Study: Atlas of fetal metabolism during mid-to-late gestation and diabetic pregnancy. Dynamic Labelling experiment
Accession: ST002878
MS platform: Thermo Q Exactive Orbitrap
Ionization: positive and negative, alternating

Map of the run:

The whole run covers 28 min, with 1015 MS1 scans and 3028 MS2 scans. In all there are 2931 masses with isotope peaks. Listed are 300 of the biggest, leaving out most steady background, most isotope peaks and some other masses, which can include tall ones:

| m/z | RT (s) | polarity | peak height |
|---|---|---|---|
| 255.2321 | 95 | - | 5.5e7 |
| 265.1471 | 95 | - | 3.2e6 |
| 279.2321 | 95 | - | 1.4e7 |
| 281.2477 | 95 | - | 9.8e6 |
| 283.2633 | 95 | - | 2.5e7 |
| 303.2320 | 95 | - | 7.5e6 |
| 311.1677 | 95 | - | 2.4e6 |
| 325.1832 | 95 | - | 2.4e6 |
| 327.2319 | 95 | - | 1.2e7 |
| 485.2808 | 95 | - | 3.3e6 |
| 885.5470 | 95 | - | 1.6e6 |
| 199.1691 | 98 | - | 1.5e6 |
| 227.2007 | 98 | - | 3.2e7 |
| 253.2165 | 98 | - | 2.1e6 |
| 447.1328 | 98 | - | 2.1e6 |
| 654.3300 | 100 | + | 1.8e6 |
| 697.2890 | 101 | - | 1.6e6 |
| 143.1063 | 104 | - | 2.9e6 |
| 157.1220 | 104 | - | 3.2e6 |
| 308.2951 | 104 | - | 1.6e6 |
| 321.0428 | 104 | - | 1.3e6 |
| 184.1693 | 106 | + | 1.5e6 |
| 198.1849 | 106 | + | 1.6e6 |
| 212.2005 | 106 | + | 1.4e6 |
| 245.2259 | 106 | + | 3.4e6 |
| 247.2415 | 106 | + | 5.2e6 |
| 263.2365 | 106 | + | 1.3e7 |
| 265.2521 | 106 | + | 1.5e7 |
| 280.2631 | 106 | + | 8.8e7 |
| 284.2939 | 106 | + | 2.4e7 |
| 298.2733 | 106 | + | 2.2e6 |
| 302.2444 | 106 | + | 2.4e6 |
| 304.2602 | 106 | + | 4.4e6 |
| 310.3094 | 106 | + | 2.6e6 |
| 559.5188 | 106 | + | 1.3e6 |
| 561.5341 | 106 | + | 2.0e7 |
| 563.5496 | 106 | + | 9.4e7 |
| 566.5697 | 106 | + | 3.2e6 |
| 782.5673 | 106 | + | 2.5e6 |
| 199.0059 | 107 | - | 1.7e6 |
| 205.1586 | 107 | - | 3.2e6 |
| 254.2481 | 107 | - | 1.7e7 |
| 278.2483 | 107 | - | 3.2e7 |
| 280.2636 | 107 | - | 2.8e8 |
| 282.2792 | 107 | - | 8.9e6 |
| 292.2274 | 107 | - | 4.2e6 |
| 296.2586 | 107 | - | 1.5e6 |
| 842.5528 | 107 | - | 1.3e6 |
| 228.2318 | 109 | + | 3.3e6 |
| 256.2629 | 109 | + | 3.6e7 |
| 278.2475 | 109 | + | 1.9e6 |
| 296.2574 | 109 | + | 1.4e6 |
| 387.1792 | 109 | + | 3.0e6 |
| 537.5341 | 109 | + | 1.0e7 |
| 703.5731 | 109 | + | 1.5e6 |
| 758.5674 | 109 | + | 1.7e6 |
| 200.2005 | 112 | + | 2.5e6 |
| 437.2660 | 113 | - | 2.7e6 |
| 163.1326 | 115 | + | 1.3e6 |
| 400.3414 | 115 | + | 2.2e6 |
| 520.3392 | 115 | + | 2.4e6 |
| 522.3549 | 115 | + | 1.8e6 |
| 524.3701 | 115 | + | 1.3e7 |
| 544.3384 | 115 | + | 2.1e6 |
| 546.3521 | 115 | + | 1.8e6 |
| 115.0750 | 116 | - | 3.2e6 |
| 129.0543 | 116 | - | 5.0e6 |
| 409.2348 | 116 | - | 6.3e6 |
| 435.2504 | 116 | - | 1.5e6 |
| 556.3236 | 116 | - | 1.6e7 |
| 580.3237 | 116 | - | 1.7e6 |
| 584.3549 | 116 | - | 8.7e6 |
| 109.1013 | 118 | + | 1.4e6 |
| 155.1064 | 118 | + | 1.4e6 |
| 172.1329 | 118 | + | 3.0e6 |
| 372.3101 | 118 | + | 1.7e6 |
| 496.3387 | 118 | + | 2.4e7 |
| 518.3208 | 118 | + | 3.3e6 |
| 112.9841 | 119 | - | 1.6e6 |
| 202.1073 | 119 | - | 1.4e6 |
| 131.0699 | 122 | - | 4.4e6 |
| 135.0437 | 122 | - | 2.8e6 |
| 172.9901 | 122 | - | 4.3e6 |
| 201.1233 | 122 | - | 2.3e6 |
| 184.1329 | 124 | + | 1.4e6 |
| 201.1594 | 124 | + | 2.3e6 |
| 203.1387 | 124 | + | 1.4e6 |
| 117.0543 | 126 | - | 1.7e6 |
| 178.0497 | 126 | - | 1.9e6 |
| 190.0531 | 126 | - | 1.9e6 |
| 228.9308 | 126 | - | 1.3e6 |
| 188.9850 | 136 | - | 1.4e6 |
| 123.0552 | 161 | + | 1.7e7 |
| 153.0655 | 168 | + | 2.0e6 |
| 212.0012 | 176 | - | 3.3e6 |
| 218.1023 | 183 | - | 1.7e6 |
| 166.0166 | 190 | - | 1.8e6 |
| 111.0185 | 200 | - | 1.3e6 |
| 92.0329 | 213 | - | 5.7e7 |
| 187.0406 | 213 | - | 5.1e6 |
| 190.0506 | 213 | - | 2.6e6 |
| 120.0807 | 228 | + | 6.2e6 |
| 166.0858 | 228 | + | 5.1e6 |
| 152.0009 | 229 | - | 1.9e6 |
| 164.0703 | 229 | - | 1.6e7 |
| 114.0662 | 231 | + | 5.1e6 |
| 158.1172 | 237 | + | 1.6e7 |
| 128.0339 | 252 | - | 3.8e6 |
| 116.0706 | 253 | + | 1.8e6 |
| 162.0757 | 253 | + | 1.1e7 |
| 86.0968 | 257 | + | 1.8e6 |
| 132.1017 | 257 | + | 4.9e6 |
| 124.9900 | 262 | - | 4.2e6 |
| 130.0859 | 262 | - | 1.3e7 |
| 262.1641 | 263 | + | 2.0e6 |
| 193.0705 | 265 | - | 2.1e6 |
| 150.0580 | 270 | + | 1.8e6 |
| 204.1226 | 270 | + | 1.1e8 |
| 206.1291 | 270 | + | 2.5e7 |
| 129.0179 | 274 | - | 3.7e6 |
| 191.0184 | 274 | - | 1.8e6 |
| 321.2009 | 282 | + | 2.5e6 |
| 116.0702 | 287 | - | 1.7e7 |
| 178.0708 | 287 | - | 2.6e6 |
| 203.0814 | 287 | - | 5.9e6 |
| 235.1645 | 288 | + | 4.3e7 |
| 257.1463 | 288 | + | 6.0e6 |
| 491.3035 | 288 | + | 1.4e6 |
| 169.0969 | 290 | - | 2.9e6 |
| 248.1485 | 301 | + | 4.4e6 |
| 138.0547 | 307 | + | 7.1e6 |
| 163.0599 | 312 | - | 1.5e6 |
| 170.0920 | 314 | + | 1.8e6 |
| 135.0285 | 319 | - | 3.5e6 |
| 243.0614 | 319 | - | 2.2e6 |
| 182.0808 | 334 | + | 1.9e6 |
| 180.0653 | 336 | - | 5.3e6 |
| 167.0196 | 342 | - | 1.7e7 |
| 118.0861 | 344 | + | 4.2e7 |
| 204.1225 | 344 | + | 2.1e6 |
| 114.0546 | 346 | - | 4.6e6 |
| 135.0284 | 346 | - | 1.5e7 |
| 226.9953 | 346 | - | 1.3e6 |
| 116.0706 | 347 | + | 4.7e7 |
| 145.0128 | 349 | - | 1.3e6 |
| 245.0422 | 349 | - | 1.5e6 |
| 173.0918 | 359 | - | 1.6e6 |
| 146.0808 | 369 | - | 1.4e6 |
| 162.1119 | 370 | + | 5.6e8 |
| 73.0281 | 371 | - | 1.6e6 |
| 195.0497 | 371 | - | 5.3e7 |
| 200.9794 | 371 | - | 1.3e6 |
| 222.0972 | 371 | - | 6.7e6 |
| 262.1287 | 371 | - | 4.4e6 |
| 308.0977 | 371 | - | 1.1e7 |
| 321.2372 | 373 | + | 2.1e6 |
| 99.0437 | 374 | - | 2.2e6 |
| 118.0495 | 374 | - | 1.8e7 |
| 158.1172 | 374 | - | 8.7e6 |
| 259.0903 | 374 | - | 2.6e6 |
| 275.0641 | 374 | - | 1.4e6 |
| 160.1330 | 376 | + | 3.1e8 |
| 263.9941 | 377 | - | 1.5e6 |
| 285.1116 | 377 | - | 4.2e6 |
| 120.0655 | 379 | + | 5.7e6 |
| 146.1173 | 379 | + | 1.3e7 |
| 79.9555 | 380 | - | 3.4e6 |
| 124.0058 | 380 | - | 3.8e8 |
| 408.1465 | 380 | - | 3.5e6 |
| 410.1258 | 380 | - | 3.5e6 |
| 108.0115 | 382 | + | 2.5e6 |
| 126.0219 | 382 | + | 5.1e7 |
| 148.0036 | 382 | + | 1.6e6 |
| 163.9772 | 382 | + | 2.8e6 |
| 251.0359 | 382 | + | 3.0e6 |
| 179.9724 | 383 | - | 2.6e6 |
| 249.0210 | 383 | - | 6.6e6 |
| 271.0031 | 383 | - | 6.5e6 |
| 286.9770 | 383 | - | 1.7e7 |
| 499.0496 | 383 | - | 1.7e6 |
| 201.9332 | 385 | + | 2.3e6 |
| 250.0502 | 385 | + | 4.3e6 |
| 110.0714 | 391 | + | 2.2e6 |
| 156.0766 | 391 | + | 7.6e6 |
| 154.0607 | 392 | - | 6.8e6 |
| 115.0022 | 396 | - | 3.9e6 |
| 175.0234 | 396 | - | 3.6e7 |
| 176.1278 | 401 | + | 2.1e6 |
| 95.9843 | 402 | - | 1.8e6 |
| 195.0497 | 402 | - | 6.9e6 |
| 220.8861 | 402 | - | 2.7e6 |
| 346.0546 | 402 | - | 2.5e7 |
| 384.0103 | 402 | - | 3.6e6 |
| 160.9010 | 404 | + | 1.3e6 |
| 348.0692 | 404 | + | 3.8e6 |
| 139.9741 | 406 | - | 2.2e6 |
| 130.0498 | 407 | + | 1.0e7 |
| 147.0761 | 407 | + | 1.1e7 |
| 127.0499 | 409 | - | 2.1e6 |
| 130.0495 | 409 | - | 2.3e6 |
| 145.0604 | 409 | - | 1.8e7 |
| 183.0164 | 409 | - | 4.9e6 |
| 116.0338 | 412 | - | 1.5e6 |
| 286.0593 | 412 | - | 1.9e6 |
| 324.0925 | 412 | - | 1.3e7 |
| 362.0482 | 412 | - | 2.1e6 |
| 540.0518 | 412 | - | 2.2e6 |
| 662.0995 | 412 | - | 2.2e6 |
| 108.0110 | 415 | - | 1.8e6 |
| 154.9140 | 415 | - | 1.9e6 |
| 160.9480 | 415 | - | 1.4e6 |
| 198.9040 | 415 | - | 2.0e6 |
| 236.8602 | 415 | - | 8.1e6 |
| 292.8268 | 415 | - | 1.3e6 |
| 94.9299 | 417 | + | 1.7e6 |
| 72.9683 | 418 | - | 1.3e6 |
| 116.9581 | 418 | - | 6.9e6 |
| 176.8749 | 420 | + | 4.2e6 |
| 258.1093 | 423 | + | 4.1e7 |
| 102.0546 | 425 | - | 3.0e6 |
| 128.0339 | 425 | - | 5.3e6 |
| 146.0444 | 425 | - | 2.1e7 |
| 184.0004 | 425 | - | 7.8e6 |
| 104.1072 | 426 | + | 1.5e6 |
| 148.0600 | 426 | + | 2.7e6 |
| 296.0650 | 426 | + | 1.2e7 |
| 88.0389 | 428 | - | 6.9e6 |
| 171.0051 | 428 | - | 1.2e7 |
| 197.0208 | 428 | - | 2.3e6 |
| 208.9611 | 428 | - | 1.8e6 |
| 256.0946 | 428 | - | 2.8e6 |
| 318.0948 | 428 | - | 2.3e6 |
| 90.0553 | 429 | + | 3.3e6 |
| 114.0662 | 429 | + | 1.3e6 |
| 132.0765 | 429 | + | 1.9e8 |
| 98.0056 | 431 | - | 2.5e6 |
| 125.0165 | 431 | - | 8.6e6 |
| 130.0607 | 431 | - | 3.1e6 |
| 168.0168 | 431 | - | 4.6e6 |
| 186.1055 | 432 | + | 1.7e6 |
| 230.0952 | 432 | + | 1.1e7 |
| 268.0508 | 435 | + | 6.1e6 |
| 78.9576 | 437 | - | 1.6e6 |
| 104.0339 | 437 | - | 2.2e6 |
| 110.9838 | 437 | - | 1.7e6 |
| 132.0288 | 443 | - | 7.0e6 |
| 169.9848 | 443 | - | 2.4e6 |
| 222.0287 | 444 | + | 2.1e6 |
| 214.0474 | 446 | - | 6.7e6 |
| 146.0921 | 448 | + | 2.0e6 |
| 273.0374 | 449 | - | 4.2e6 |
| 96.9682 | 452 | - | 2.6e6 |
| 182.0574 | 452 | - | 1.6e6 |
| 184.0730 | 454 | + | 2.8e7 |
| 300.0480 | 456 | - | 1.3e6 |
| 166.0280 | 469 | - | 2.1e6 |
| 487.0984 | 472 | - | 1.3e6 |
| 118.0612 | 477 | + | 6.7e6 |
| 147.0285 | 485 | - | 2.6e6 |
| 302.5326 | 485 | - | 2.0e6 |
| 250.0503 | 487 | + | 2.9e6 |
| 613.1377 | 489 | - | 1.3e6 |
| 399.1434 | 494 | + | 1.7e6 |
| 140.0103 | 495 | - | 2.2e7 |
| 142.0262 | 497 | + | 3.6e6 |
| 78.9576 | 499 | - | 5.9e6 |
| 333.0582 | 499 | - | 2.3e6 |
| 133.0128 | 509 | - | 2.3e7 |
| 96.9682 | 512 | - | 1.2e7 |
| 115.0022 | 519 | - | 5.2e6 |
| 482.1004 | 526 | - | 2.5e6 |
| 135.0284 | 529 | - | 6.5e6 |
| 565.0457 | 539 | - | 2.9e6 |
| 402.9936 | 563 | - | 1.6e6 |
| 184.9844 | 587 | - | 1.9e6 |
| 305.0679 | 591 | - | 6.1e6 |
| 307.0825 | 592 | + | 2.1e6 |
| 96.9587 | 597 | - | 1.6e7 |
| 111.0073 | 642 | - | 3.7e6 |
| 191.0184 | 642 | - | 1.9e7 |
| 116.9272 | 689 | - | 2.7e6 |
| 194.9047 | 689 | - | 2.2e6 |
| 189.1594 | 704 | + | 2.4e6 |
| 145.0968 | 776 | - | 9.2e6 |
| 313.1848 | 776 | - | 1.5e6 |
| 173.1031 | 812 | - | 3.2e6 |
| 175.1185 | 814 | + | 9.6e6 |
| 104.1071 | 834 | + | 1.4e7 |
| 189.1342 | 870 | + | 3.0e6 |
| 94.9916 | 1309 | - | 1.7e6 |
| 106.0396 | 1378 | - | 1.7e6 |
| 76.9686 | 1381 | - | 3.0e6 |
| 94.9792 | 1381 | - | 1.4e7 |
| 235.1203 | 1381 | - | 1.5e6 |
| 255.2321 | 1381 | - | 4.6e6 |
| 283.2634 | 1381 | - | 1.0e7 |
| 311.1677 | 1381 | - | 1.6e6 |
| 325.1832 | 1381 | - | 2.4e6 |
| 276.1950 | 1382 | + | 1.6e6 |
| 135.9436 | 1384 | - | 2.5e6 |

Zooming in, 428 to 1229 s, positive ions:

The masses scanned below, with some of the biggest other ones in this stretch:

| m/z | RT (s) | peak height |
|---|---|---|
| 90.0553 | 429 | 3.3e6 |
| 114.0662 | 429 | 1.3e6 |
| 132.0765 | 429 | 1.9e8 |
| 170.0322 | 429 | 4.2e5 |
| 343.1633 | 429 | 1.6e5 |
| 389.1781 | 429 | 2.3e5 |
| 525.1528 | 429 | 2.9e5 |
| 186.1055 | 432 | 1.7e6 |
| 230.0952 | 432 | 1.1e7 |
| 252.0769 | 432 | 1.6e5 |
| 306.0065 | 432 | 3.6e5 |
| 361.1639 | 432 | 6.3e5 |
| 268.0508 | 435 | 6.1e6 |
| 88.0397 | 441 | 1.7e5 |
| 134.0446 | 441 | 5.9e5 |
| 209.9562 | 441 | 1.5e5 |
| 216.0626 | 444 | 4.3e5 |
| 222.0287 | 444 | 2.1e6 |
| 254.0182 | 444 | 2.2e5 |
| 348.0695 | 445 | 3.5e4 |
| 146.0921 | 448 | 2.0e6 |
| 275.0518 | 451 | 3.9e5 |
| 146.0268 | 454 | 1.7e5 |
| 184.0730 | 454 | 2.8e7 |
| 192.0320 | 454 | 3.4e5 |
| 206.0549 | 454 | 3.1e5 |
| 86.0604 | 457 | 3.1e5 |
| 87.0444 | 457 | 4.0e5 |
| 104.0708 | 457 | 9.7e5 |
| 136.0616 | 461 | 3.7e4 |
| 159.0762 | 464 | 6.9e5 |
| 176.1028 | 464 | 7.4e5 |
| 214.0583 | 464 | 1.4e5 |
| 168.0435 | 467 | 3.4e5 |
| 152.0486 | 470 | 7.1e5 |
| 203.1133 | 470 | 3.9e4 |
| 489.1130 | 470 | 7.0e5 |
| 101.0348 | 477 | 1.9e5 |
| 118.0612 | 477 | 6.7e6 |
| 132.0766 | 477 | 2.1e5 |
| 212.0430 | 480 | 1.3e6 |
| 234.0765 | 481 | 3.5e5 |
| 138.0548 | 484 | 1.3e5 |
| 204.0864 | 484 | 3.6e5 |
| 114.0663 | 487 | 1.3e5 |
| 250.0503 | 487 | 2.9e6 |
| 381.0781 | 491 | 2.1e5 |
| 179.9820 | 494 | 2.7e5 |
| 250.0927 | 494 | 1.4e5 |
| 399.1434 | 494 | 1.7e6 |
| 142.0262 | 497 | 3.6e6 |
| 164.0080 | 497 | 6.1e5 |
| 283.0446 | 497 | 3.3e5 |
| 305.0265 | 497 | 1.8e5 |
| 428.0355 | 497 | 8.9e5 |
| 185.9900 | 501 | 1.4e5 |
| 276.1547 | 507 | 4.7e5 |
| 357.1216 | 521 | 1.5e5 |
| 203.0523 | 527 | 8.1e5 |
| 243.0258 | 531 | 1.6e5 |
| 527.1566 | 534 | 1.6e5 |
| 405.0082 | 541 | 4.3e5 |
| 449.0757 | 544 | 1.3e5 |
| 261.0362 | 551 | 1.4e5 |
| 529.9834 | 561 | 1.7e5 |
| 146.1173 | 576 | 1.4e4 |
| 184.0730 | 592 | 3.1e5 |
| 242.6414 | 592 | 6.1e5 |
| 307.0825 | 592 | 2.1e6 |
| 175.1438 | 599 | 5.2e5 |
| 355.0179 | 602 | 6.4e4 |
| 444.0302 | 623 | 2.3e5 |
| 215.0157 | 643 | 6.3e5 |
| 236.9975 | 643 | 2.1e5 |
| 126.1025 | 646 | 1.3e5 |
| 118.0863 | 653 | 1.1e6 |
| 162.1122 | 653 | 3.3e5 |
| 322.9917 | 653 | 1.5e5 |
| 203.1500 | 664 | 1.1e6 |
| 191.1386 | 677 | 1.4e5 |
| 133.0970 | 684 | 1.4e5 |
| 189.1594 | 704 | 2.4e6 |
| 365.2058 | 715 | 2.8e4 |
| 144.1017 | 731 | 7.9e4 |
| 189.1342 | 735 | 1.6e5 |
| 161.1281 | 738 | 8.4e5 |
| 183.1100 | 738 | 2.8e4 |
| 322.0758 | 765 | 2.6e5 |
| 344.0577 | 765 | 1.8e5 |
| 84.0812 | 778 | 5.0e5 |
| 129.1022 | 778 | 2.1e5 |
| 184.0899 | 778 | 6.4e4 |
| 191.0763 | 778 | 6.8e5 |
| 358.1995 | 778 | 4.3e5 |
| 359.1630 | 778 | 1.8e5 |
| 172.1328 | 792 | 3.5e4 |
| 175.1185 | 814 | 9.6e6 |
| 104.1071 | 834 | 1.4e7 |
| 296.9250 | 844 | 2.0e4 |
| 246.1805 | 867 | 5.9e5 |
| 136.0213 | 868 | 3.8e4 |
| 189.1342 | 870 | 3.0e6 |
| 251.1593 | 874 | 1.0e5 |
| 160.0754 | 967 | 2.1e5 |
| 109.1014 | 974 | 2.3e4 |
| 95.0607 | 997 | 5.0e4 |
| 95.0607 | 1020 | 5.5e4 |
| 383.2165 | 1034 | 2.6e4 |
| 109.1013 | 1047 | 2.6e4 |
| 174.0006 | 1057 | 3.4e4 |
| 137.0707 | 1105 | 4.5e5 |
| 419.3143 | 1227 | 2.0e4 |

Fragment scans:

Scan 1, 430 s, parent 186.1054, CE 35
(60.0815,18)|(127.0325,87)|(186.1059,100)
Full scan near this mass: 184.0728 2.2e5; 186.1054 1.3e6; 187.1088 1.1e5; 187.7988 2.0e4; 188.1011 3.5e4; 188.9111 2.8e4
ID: Ion formula C8H16N3S+; adduct and structure open. Confidence 1.00.
Peak assignments: 60.0815 C3H10N+ loss of C5H6N2S; 127.0325 C5H7N2S+ loss of C3H9N; 186.1059 precursor

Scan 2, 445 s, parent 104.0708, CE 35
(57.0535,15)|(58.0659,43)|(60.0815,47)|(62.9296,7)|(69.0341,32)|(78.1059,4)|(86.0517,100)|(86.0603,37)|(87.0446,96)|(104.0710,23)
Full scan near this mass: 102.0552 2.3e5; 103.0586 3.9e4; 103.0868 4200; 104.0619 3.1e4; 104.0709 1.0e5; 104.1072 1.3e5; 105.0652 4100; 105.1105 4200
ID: Ion C4H10NO2+, likely [M+H]+ of C4H9NO2; structure open. Confidence 0.84. The spectrum may be mixed.
Peak assignments: 58.0659 C3H8N+ loss of CH2O2; 60.0815 C3H10N+ loss of CO2; 69.0341 C4H5O+ loss of H2O + NH3; 86.0603 C4H8NO+ loss of H2O; 87.0446 C4H7O2+ loss of NH3; 104.0710 precursor
Structure candidates for C4H9NO2 [M+H]+, most likely first: gamma-Aminobutyric acid, NCCCC(=O)O 46%; 3-Aminobutanoic acid, CC(N)CC(=O)O 4%; none of these 50%

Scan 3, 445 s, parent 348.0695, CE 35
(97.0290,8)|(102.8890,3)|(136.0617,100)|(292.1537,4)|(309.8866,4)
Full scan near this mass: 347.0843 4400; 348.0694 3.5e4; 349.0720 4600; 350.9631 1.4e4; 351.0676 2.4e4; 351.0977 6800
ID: [M+H]+ of C10H14N5O7P: adenosine 5'-monophosphate, Nc1ncnc2c1ncn2C1OC(COP(=O)(O)O)C(O)C1O, or an isomer much like it. Confidence 0.92.
Peak assignments: 97.0290 C5H5O2+; 136.0617 C5H6N5+
Structure candidates for C10H14N5O7P [M+H]+, most likely first: adenosine 5'-monophosphate, Nc1ncnc2c1ncn2C1OC(COP(=O)(O)O)C(O)C1O 39%; 2'-Adenylic acid, Nc1ncnc2c1ncn2C1OC(CO)C(O)C1OP(=O)(O)O 5%; 3'-AMP, Nc1ncnc2c1ncn2C1OC(CO)C(OP(=O)(O)O)C1O 4%; 7-(5-O-phosphono-ribofuranosyl)-7H-purin-2-amine, N=c1nc2ncn(C3OC(COP(=O)(O)O)C(O)C3O)c2c[nH]1 3%; none of these 49%

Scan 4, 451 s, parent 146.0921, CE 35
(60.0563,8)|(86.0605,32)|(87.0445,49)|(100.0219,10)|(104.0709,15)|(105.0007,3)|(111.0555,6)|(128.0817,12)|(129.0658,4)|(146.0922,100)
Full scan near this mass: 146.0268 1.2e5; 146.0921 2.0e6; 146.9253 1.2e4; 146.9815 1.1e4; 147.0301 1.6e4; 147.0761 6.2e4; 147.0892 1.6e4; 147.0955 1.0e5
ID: Ion C5H12N3O2+, likely [M+H]+ of C5H11N3O2; structure open. Confidence 1.00.
Peak assignments: 86.0605 C4H8NO+ loss of CH4N2O; 87.0445 C4H7O2+ loss of CH5N3; 104.0709 C4H10NO2+ loss of CH2N2; 111.0555 C5H7N2O+ loss of H2O + NH3; 128.0817 C5H10N3O+ loss of H2O; 129.0658 C5H9N2O2+ loss of NH3; 146.0922 precursor

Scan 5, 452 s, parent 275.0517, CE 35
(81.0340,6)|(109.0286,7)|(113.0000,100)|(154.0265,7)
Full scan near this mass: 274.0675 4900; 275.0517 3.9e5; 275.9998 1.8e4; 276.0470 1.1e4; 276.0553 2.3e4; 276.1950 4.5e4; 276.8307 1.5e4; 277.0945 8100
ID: [M+H]+ of C7H15O9P; a weak lead is COP(=O)(O)OC1C(O)C(O)C(O)C(O)C1O or something close to it. Confidence 0.51.
Peak assignments: 81.0340 C5H5O+; 109.0286 C6H5O2+; 113.0000 CH6O4P+ loss of C6H10O5
Structure candidates for C7H15O9P [M+H]+, most likely first: COP(=O)(O)OC1C(O)C(O)C(O)C(O)C1O 38%; none of these 62%

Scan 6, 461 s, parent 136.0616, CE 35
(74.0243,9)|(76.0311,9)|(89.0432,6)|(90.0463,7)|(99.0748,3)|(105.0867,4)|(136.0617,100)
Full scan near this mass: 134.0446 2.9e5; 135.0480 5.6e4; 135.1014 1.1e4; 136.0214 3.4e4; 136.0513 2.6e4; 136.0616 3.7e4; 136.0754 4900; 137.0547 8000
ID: Tentative composition C5H6N5+. The spectrum may be mixed.

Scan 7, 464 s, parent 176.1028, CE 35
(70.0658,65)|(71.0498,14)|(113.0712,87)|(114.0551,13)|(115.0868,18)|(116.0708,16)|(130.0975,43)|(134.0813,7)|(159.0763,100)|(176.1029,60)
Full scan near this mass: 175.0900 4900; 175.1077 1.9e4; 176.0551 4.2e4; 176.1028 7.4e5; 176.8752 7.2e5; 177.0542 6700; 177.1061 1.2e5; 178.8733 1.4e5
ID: [M+H]+, C6H13N3O3, NC(=O)NCCCC(N)C(=O)O, Citrulline [level 2] Isomers are not excluded.
Peak assignments: 70.0658 C4H8N+ loss of C2H6N2O3; 113.0712 C5H9N2O+ loss of CH5NO2; 114.0551 C5H8NO2+ loss of CH6N2O; 115.0868 C5H11N2O+ loss of CH3NO2; 116.0708 C5H10NO2+ loss of CH4N2O; 130.0975 C5H12N3O+ loss of CH2O2; 159.0763 C6H11N2O3+ loss of NH3; 176.1029 precursor

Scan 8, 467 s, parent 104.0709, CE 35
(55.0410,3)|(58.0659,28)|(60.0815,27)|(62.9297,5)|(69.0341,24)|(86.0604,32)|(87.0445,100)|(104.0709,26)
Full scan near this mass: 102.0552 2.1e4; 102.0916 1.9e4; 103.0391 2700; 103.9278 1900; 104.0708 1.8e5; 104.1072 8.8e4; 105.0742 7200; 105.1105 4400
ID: Likely gamma-Aminobutyric acid, NCCCC(=O)O (C4H9NO2, [M+H]+). Confidence 0.73.
Peak assignments: 58.0659 C3H8N+ loss of CH2O2; 60.0815 C3H10N+ loss of CO2; 69.0341 C4H5O+ loss of H2O + NH3; 86.0604 C4H8NO+ loss of H2O; 87.0445 C4H7O2+ loss of NH3; 104.0709 precursor
Structure candidates for C4H9NO2 [M+H]+, most likely first: gamma-Aminobutyric acid, NCCCC(=O)O 73%; none of these 27%

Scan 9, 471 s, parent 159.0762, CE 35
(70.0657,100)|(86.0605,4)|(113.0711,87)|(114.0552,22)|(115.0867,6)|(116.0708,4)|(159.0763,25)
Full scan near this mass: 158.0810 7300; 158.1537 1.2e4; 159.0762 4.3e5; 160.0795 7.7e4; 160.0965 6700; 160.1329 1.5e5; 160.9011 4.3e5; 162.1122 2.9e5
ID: Appears at about the same time as scan 7, and together they fit one molecule, C6H13N3O3, as [M+H]+ there and [M+H-NH3]+ here. So this ion is probably C6H11N2O3+.
Peak assignments: 70.0657 C4H8N+ loss of C2H3NO3; 113.0711 C5H9N2O+ loss of CH2O2; 114.0552 C5H8NO2+ loss of CH3NO; 115.0867 C5H11N2O+ loss of CO2; 159.0763 precursor
Structure candidates for C6H10N2O3 [M+H]+, most likely first: NC(CCCN=C=O)C(=O)O (in silico) 9%; 2-oxo-1,3-diazepane-4-carboxylic acid, O=C1NCCCC(C(=O)O)N1 7%; none of these 84%

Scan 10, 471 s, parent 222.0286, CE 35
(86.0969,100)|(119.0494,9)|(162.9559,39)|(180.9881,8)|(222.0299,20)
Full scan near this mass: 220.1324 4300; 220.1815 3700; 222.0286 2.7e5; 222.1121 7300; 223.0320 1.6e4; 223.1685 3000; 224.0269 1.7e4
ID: Tentative composition C5H14KNO4P+. This scan alone may not settle the call. Confidence 0.88.
Peak assignments: 86.0969 C5H12N+ loss of H2KO4P; 162.9559 C2H5KO4P+ loss of C3H9N; 222.0299 precursor
Structure candidates for C5H14NO4P [M+K]+, most likely first: Phosphocholine, C[N+](C)(C)CCOP(=O)([O-])O 36%; none of these 64%

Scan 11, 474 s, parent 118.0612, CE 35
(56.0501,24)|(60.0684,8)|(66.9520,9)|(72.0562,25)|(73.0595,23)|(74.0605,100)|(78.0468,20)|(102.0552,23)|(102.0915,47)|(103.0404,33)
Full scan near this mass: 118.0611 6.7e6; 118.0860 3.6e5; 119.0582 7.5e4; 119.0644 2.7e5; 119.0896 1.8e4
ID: Ion C3H8N3O2+, likely [M+H]+ of C3H7N3O2; structure open.

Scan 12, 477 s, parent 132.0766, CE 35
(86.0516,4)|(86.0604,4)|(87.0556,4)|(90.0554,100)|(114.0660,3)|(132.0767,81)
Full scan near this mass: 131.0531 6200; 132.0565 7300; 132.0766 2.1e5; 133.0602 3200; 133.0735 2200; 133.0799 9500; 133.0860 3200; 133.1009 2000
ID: Likely Creatine, CN(CC(=O)O)C(=N)N (C4H9N3O2, [M+H]+). Confidence 0.88.
Peak assignments: 87.0556 C3H7N2O+ loss of CH3NO; 90.0554 C3H8NO2+ loss of CH2N2; 132.0767 precursor
Structure candidates for C4H9N3O2 [M+H]+, most likely first: Creatine, CN(CC(=O)O)C(=N)N 88%; none of these 12%

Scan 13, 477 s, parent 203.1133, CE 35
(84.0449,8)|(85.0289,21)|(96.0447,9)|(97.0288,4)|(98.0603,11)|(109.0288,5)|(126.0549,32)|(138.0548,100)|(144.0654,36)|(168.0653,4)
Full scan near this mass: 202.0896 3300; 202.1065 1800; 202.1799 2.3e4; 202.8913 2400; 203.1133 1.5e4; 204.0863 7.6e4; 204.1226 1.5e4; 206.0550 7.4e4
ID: Tentative composition C7H15N4O3+.

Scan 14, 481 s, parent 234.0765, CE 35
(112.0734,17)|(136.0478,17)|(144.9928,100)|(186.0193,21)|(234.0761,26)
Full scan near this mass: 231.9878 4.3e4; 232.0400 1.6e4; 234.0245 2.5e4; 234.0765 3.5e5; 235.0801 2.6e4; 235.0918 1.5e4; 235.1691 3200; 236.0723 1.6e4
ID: Tentatively C[N+](C)(CCO)CCCS(=O)(=O)[O-] (C7H17NO4S, [M+Na]+). Confidence 0.51.
Peak assignments: 112.0734 C4H11NNaO+ loss of C3H6O3S; 144.9928 C3H6NaO3S+ loss of C4H11NO; 234.0761 precursor
Structure candidates for C7H17NO4S [M+Na]+, most likely first: C[N+](C)(CCO)CCCS(=O)(=O)[O-] 51%; none of these 49%

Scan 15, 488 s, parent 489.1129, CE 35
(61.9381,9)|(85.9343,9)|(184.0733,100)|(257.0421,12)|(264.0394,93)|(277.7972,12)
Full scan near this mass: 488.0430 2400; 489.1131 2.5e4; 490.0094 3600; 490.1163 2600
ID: Ion formula C14H27N4O11P2+; adduct and structure open. Confidence 0.99. Likely class: Pyrimidine nucleotides.
Peak assignments: 184.0733 C5H15NO4P+

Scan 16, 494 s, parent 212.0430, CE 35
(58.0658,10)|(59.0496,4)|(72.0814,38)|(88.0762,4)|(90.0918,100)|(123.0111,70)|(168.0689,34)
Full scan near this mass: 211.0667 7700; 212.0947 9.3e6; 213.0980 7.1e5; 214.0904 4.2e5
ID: Tentative composition C4H11N3O5P+. The spectrum may be mixed.

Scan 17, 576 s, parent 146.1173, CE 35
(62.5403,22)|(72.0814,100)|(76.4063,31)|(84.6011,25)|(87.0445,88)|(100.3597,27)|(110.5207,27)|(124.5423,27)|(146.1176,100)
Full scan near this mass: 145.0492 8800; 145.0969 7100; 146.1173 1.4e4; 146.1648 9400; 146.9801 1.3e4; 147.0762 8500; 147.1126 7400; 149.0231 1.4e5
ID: Ion formula C7H16NO2+; adduct and structure open. This scan alone may not settle the call. Confidence 0.97. The spectrum may be mixed.
Peak assignments: 72.0814 C4H10N+ loss of C3H6O2; 87.0445 C4H7O2+ loss of C3H9N; 146.1176 precursor

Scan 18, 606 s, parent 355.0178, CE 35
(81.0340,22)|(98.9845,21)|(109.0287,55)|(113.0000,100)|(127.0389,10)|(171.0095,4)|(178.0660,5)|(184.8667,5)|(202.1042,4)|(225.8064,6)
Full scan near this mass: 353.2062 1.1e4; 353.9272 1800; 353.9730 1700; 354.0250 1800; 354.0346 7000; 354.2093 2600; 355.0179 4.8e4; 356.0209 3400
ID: Ion C7H17O12P2+, likely [M+H]+ of C7H16O12P2; structure open. Confidence 0.98. Likely class: Organooxygen compounds.
Peak assignments: 81.0340 C5H5O+; 98.9845 H4O4P+; 109.0287 C6H5O2+; 113.0000 CH6O4P+; 127.0389 C6H7O3+
Structure candidates for C7H16O12P2 [M+H]+, most likely first: COP(=O)(O)OC1C(O)C(O)C(O)C(O)C1OP(=O)(O)O (in silico) 11%; COP(=O)(O)OC1C(O)C(O)C(OP(=O)(O)O)C(O)C1O (in silico) 5%; COP(=O)(O)OC1C(O)C(O)C(O)C(OP(=O)(O)O)C1O (in silico) 5%; none of these 79%

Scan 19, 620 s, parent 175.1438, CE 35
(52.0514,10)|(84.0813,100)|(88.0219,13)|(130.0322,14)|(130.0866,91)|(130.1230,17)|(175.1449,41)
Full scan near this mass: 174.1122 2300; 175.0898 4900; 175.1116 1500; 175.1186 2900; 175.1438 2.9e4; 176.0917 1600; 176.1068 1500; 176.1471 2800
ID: Ion C8H19N2O2+, likely [M+H]+ of C8H18N2O2; structure open. Confidence 0.81.
Peak assignments: 84.0813 C5H10N+ loss of C3H9NO2; 130.0866 C6H12NO2+ loss of C2H7N; 130.1230 C7H16NO+ loss of CH3NO; 175.1449 precursor
Structure candidates for C8H18N2O2 [M+H]+, most likely first: N6,N6-Dimethyllysine, CN(C)CCCCC(N)C(=O)O 38%; 2-amino-6-(ethylamino)hexanoic acid, CCNCCCCC(N)C(=O)O 5%; none of these 57%

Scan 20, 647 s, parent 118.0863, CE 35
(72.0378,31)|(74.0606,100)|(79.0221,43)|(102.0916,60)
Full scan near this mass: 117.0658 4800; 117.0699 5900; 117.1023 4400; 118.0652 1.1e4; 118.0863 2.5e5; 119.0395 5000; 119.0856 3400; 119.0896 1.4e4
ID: Tentative composition C5H12NO2+.

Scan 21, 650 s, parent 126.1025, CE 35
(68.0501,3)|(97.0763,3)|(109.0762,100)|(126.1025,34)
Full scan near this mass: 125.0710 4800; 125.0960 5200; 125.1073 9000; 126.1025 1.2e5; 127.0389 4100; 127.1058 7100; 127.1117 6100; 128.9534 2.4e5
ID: Ion C6H12N3+, likely [M+H]+ of C6H11N3; structure open. Confidence 1.00.
Peak assignments: 109.0762 C6H9N2+ loss of NH3; 126.1025 precursor

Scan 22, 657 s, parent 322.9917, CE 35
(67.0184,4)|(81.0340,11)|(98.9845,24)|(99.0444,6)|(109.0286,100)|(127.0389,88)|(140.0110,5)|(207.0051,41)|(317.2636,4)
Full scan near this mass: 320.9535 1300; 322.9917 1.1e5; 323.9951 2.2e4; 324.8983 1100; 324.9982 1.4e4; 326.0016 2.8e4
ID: Ranked ion formulas (unconfirmed): C11H9NaO8P+ 0.25. Fragments with one fitting formula: 109.0286 C6H5O2+, 99.0444 C5H7O2+, 81.0340 C5H5O+.

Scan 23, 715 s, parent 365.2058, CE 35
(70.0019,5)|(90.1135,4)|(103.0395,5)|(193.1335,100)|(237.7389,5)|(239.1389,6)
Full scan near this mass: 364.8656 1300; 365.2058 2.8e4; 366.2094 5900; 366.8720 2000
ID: Ranked ion formulas (unconfirmed): C19H29N2O5+ 0.85. Top candidate: [M+H]+ of C19H28N2O5. Assuming C19H29N2O5+: assigned product ions: 239.1389 C12H19N2O3+, 193.1335 C11H17N2O+, 103.0395 C4H7O3+.

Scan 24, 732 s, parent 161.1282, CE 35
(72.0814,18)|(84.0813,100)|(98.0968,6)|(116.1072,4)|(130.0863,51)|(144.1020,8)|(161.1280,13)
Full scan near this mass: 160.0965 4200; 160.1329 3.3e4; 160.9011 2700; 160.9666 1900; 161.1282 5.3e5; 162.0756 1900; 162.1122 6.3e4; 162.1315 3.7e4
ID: Putatively N-Methyllysine (C7H16N2O2, [M+H]+): C(CCC(N)C(=O)O)CNC.
Peak assignments: 84.0813 C5H10N+ loss of C2H7NO2; 98.0968 C6H12N+ loss of CH5NO2; 116.1072 C6H14NO+ loss of CH3NO; 130.0863 C6H12NO2+ loss of CH5N; 144.1020 C7H14NO2+ loss of NH3; 161.1280 precursor

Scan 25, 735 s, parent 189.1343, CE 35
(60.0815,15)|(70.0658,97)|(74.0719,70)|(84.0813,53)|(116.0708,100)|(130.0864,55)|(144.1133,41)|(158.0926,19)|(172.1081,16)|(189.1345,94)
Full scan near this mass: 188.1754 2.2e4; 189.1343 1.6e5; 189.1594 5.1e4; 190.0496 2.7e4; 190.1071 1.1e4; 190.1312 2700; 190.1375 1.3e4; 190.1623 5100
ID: C7H16N4O2, [M+H]+: Targinine or an isomer (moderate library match). CNC(=N)NCCCC(N)C(=O)O.
Peak assignments: 70.0658 C4H8N+ loss of C3H9N3O2; 116.0708 C5H10NO2+ loss of C2H7N3; 144.1133 C6H14N3O+ loss of CH3NO; 158.0926 C6H12N3O2+ loss of CH5N; 172.1081 C7H14N3O2+ loss of NH3; 189.1345 precursor

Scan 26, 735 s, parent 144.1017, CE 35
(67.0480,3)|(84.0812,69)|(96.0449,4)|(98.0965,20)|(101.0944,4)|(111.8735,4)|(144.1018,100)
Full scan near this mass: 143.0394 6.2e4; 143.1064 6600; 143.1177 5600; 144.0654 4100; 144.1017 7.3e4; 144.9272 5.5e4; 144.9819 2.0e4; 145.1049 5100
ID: Ion formula C7H14NO2+; adduct and structure open. Confidence 0.99.
Peak assignments: 84.0812 C5H10N+ loss of C2H4O2; 96.0449 C5H6NO+; 98.0965 C6H12N+ loss of CH2O2; 144.1018 precursor

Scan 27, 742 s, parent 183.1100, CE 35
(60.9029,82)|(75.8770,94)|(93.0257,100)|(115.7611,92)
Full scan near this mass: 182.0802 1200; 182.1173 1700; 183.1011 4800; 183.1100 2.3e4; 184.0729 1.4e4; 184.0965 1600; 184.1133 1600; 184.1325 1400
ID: Elutes with scan 24, and the two masses fit one molecule, C7H16N2O2, as [M+H]+ there and [M+Na]+ here. That would make the ion C7H16N2NaO2+.

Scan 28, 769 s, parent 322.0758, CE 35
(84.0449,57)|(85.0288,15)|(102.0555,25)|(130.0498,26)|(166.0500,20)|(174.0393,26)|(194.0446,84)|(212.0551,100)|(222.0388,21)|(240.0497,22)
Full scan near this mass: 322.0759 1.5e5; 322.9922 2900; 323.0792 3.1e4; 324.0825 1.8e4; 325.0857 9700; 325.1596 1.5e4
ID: Ion C11H16NO10+, likely [M+H]+ of C11H15NO10; structure open. Confidence 1.00.
Peak assignments: 84.0449 C4H6NO+; 85.0288 C4H5O2+; 102.0555 C4H8NO2+; 130.0498 C5H8NO3+ loss of C6H8O7; 166.0500 C8H8NO3+ loss of C3H8O7; 174.0393 C6H8NO5+ loss of C5H8O5; 194.0446 C9H8NO4+; 212.0551 C9H10NO5+ loss of C2H6O5; 222.0388 C10H8NO5+; 240.0497 C10H10NO6+

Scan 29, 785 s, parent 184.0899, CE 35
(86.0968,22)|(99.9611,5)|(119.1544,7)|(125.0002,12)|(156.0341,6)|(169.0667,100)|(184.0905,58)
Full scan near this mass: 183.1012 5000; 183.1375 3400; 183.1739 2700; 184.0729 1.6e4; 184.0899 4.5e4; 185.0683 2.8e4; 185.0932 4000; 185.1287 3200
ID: Ranked ion formulas (unconfirmed): C8H14N3S+ 0.41.

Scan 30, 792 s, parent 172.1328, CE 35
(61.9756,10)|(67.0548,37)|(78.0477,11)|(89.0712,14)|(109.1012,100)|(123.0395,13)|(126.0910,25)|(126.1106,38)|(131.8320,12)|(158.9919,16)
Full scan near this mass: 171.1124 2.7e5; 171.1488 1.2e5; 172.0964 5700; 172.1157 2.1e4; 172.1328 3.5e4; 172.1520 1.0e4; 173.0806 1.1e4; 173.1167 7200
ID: Fragments with one fitting formula: 109.1012 C8H13+, 67.0548 C5H7+. The spectrum may be mixed.

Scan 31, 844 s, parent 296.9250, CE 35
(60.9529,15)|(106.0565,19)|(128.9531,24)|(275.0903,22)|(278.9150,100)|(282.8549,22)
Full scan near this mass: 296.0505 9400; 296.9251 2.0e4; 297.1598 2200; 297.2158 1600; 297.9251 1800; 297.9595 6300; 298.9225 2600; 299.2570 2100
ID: Likely inorganic or metal-containing ion. Confidence 0.65.

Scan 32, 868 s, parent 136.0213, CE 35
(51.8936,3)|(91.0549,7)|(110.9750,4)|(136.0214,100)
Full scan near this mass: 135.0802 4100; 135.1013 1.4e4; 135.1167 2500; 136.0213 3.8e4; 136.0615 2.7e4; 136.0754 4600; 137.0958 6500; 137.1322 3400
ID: Tentative composition C7H6NS+.

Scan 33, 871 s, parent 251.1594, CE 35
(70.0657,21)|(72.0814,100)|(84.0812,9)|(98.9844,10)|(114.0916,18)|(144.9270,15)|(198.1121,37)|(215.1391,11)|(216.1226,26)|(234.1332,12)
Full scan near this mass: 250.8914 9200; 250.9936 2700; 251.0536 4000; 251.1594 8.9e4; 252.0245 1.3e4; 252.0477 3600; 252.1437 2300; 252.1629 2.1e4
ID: Ion C10H23N2O5+, likely [M+H]+ of C10H22N2O5; structure open. Confidence 0.90.
Peak assignments: 70.0657 C4H8N+ loss of C6H15NO5; 72.0814 C4H10N+ loss of C6H13NO5; 84.0812 C5H10N+ loss of C5H13NO5; 114.0916 C6H12NO+ loss of C4H11NO4; 198.1121 C10H16NO3+ loss of 2 H2O + NH3; 215.1391 C10H19N2O3+ loss of 2 H2O; 216.1226 C10H18NO4+ loss of H2O + NH3; 234.1332 C10H20NO5+ loss of NH3
Structure candidates for C10H22N2O5 [M+H]+, most likely first: NCCCCNC1C(O)OC(CO)C(O)C1O (in silico) 4%; NCCCCNC(C=O)C(O)C(O)C(O)CO (in silico) 4%; NCCCCNCC(=O)C(O)C(O)C(O)CO (in silico) 3%; none of these 89%

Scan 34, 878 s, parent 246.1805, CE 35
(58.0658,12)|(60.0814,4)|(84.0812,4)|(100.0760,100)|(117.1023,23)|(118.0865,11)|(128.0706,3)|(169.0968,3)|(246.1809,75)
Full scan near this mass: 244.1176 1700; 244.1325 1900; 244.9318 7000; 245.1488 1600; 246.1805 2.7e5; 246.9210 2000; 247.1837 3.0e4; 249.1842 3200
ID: Ion C11H24N3O3+, likely [M]+ of C11H24N3O3; structure open. Confidence 0.71.
Peak assignments: 58.0658 C3H8N+ loss of C8H16N2O3; 100.0760 C5H10NO+ loss of C6H14N2O2; 117.1023 C5H13N2O+ loss of C6H11NO2; 118.0865 C5H12NO2+ loss of C6H12N2O; 246.1809 precursor
Structure candidates for C11H24N3O3 [M]+, most likely first: C[N+](C)(C)CC(=O)NCCCCC(N)C(=O)O 22%; C[N+](C)(C)CC(=O)NC(CCCCN)C(=O)O (in silico) 12%; none of these 66%

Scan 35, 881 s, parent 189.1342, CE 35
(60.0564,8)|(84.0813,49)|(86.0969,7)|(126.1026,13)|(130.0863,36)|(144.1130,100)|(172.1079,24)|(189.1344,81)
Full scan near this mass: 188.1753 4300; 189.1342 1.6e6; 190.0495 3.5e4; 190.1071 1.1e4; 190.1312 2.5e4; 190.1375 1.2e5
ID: Neutral formula C7H16N4O2 ([M+H]+); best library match Homoarginine, SMILES C(CCCC(N)C(=O)O)NC(=N)N.
Peak assignments: 84.0813 C5H10N+ loss of C2H7N3O2; 86.0969 C5H12N+ loss of C2H5N3O2; 126.1026 C6H12N3+ loss of CH5NO2; 130.0863 C6H12NO2+ loss of CH5N3; 144.1130 C6H14N3O+ loss of CH3NO; 172.1079 C7H14N3O2+ loss of NH3; 189.1344 precursor

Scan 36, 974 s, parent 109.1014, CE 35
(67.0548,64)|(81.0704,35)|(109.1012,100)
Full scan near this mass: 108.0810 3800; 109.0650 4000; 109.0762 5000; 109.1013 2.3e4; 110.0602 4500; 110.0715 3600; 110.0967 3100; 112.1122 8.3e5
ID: Ion formula C8H13+; adduct and structure open. Confidence 1.00.
Peak assignments: 67.0548 C5H7+ loss of C3H6; 81.0704 C6H9+ loss of C2H4; 109.1012 precursor

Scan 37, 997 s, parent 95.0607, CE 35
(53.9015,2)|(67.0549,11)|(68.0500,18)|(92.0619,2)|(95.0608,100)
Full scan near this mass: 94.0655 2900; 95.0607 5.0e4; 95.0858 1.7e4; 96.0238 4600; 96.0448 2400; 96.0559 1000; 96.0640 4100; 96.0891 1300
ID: Ion formula C5H7N2+; adduct and structure open. Confidence 0.92.
Peak assignments: 68.0500 C4H6N+ loss of HCN; 95.0608 precursor

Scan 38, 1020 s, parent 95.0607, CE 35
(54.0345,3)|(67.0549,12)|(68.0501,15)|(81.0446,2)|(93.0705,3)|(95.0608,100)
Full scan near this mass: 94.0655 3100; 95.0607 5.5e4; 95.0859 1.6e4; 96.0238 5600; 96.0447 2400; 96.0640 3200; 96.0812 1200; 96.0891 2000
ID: Ion C5H7N2+, likely [M+H]+ of C5H6N2; structure open. Confidence 0.93.
Peak assignments: 54.0345 C3H4N+ loss of C2H3N; 68.0501 C4H6N+ loss of HCN; 81.0446 C4H5N2+ loss of CH2; 95.0608 precursor
Structure candidates for C5H6N2 [M+H]+, most likely first: 2-methylpyrazine, Cc1cnccn1 37%; none of these 63%

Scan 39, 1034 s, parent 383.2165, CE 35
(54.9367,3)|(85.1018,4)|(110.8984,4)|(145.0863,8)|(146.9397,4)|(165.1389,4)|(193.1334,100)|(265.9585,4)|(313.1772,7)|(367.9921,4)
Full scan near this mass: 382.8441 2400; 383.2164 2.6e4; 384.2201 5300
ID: Ranked ion formulas (unconfirmed): C19H31N2O6+ 0.69. Top candidate: [M+H]+ of C19H30N2O6. Assuming C19H31N2O6+: fragment formulas: 313.1772 C15H25N2O5+, 193.1334 C11H17N2O+, 145.0863 C7H13O3+, 85.1018 C6H13+.

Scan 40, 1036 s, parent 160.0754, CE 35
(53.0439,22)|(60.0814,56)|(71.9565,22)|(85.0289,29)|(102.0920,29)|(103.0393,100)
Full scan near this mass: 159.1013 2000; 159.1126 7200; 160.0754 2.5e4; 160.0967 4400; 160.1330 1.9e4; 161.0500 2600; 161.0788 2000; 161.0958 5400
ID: Fragments with one fitting formula: 85.0289 C4H5O2+.

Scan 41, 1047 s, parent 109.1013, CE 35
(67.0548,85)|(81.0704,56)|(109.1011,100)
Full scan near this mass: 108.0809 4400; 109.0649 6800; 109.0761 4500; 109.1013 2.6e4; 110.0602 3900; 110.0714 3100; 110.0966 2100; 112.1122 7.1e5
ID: Ion formula C8H13+; adduct and structure open. Confidence 1.00.
Peak assignments: 67.0548 C5H7+ loss of C3H6; 81.0704 C6H9+ loss of C2H4; 109.1011 precursor

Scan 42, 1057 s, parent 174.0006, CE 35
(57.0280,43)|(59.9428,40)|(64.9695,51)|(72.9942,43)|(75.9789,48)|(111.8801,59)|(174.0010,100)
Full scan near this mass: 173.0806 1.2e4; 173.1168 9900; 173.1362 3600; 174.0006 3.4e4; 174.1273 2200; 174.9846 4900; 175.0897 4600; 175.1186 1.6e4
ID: Likely inorganic or metal-containing ion. Confidence 0.65.

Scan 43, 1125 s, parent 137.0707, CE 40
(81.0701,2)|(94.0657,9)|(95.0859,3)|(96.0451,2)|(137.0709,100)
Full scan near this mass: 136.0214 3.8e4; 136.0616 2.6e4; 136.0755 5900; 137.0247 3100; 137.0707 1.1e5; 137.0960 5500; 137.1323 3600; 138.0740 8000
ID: Ion formula C7H9N2O+; adduct and structure open. Confidence 1.00.
Peak assignments: 81.0701 C6H9+ loss of CN2O; 94.0657 C6H8N+ loss of HNCO; 96.0451 C5H6NO+ loss of C2H3N; 137.0709 precursor

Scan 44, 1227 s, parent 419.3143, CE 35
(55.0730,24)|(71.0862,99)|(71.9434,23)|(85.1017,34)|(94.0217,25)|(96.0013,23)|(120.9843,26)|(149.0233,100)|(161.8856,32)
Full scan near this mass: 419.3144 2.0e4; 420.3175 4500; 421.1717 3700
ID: Tentatively Maxacalcitol, C=C1C(=CC=C2CCCC3(C)C2CCC3C(C)OCCC(C)(C)O)CC(O)CC1O (C26H42O4, [M+H]+). Confidence 0.55.
Peak assignments: 71.0862 C5H11+; 85.1017 C6H13+; 149.0233 C8H5O3+
Structure candidates for C26H42O4 [M+H]+, most likely first: Maxacalcitol, C=C1C(=CC=C2CCCC3(C)C2CCC3C(C)OCCC(C)(C)O)CC(O)CC1O 55%; Diisononyl phthalate, CC(C)CCCCCCOC(=O)c1ccccc1C(=O)OCCCCCCC(C)C 10%; Octyl decyl phthalate, CCCCCCCCCCOC(=O)c1ccccc1C(=O)OCCCCCCCC 6%; Dinonyl phthalate, CCCCCCCCCOC(=O)c1ccccc1C(=O)OCCCCCCCCC 3%; none of these 26%

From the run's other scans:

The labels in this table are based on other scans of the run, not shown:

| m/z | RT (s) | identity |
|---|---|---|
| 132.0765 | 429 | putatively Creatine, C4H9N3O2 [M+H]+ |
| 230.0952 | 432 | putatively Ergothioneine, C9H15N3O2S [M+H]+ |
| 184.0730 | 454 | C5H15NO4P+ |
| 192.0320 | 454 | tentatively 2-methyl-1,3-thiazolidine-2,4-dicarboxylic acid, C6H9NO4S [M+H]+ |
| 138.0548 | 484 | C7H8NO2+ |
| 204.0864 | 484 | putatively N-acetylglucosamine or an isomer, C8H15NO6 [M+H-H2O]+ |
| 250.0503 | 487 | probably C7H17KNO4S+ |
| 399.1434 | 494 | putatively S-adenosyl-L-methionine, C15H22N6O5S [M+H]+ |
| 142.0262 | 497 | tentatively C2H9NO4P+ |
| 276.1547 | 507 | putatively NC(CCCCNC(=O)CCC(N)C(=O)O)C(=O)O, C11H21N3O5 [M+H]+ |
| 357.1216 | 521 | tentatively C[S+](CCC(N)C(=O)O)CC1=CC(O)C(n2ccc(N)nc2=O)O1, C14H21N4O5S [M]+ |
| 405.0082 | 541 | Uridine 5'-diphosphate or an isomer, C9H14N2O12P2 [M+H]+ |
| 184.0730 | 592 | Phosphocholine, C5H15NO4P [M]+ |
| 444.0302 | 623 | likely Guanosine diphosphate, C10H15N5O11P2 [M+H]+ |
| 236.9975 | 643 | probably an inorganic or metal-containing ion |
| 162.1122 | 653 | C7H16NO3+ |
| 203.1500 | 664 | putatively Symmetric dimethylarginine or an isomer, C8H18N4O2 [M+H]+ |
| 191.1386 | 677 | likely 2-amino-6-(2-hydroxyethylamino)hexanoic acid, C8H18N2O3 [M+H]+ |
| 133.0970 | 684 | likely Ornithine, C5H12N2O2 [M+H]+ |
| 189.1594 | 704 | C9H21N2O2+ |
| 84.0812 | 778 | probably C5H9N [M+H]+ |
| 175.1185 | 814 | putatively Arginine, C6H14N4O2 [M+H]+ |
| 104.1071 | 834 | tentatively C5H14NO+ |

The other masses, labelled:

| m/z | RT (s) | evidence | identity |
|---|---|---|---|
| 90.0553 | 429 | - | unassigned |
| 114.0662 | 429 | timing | probably [M+H-H2O]+ of the molecule that gives 132.0765 (putatively Creatine) |
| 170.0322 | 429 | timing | probably [M+K]+ of the molecule that gives 132.0765 (putatively Creatine) |
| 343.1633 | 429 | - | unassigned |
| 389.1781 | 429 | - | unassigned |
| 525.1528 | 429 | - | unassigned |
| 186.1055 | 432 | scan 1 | C8H16N3S+ |
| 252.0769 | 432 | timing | probably [M+Na]+ of the molecule that gives 230.0952 (putatively Ergothioneine) |
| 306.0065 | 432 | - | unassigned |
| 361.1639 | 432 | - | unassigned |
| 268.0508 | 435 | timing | probably [M+K]+ of the molecule that gives 230.0952 (putatively Ergothioneine) |
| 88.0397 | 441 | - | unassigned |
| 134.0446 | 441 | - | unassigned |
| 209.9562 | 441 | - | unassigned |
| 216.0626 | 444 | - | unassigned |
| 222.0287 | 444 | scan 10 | tentatively C5H14KNO4P+ |
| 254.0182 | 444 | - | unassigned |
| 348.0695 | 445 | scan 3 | adenosine 5'-monophosphate or an isomer, C10H14N5O7P [M+H]+ |
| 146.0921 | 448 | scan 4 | probably C5H11N3O2 [M+H]+ |
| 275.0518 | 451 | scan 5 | tentatively COP(=O)(O)OC1C(O)C(O)C(O)C(O)C1O or an isomer, C7H15O9P [M+H]+ |
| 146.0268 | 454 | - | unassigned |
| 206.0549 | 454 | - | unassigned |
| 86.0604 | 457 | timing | probably [M+H-H2O]+ of the molecule that gives 104.0708 (likely gamma-Aminobutyric acid) |
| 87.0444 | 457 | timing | probably [M+H-NH3]+ of the molecule that gives 104.0708 (likely gamma-Aminobutyric acid) |
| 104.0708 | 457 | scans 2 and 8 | likely gamma-Aminobutyric acid, C4H9NO2 [M+H]+ |
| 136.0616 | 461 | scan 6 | tentatively C5H6N5+ (the spectrum may be mixed) |
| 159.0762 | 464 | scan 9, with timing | probably [M+H-NH3]+ of the molecule that gives 176.1028 (putatively Citrulline) |
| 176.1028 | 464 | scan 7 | putatively Citrulline, C6H13N3O3 [M+H]+ |
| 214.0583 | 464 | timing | probably [M+K]+ of the molecule that gives 176.1028 (putatively Citrulline) |
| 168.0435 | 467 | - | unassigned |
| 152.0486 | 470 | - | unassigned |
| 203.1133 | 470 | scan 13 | tentatively C7H15N4O3+ |
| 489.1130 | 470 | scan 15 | C14H27N4O11P2+ |
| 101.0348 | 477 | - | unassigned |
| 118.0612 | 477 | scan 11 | probably C3H7N3O2 [M+H]+ |
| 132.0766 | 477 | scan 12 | likely Creatine, C4H9N3O2 [M+H]+ |
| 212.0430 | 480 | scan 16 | tentatively C4H11N3O5P+ (the spectrum may be mixed) |
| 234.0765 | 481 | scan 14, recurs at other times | tentatively C[N+](C)(CCO)CCCS(=O)(=O)[O-], C7H17NO4S [M+Na]+, usually a lab contaminant (perhaps background, or a peak's tail) |
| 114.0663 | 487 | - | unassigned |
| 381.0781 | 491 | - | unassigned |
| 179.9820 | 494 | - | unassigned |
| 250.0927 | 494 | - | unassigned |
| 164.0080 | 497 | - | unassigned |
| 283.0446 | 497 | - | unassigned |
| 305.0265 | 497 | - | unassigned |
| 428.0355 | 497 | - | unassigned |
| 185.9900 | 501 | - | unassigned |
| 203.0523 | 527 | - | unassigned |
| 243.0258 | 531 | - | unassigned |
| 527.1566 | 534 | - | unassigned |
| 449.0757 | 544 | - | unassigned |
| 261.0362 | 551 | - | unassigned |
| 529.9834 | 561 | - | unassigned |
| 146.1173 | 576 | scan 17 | probably C7H16NO2+ (the spectrum may be mixed) |
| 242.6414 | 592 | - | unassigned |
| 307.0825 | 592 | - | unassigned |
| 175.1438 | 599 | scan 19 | probably C8H18N2O2 [M+H]+ |
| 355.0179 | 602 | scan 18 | probably C7H16O12P2 [M+H]+ |
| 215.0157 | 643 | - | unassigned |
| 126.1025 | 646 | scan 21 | probably C6H11N3 [M+H]+ |
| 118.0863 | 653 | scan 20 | tentatively C5H12NO2+ |
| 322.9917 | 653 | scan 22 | unassigned |
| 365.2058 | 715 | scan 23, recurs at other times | unassigned (perhaps background, or a peak's tail) |
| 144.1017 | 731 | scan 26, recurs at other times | C7H14NO2+ (perhaps background, or a peak's tail) |
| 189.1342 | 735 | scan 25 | tentatively Targinine or an isomer, C7H16N4O2 [M+H]+ |
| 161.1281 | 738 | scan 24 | putatively N-Methyllysine, C7H16N2O2 [M+H]+ |
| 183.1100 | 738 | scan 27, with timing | probably [M+Na]+ of the molecule that gives 161.1281 (putatively N-Methyllysine) |
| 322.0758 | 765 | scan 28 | probably C11H15NO10 [M+H]+ |
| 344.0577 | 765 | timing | probably [M+Na]+ of the molecule that gives 322.0758 (C11H15NO10) |
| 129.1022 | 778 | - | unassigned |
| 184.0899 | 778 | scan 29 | unassigned |
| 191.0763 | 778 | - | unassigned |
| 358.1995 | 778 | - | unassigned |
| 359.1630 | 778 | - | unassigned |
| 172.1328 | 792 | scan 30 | unassigned |
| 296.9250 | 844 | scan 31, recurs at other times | probably an inorganic or metal-containing ion (perhaps background, or a peak's tail) |
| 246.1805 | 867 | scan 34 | probably C11H24N3O3 [M]+ |
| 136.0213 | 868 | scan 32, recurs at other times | tentatively C7H6NS+ (perhaps background, or a peak's tail) |
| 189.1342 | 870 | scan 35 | putatively Homoarginine, C7H16N4O2 [M+H]+ |
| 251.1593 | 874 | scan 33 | probably C10H22N2O5 [M+H]+ |
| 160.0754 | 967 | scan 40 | unassigned |
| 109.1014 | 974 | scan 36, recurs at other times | C8H13+ (perhaps background, or a peak's tail) |
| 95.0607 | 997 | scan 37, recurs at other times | C5H7N2+ (perhaps background, or a peak's tail) |
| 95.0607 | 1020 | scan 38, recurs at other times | probably C5H6N2 [M+H]+ (perhaps background, or a peak's tail) |
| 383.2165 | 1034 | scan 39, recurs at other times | unassigned (perhaps background, or a peak's tail) |
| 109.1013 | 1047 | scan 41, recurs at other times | C8H13+ (perhaps background, or a peak's tail) |
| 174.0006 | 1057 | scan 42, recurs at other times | probably an inorganic or metal-containing ion (perhaps background, or a peak's tail) |
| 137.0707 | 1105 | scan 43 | C7H9N2O+ |
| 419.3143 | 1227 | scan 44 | tentatively Maxacalcitol, C26H42O4 [M+H]+ |

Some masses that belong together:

- At 429 s, 3 masses probably come from one molecule, putatively Creatine (C4H9N3O2): 132.0765 [M+H]+, 170.0322 [M+K]+ and 114.0662 [M+H-H2O]+.
- At 432 s, 3 masses probably come from one molecule, putatively Ergothioneine (C9H15N3O2S): 230.0952 [M+H]+, 252.0769 [M+Na]+ and 268.0508 [M+K]+.
- At 457 s, 3 masses probably come from one molecule, likely gamma-Aminobutyric acid (C4H9NO2): 104.0708 [M+H]+, 86.0604 [M+H-H2O]+ and 87.0444 [M+H-NH3]+.
- At 464 s, 3 masses probably come from one molecule, putatively Citrulline (C6H13N3O3): 176.1028 [M+H]+, 214.0583 [M+K]+ and 159.0762 [M+H-NH3]+.
- At 738 s, 2 masses probably come from one molecule, putatively N-Methyllysine (C7H16N2O2): 161.1281 [M+H]+ and 183.1100 [M+Na]+.
- At 765 s, 2 masses probably come from one molecule, C11H15NO10: 322.0758 [M+H]+ and 344.0577 [M+Na]+.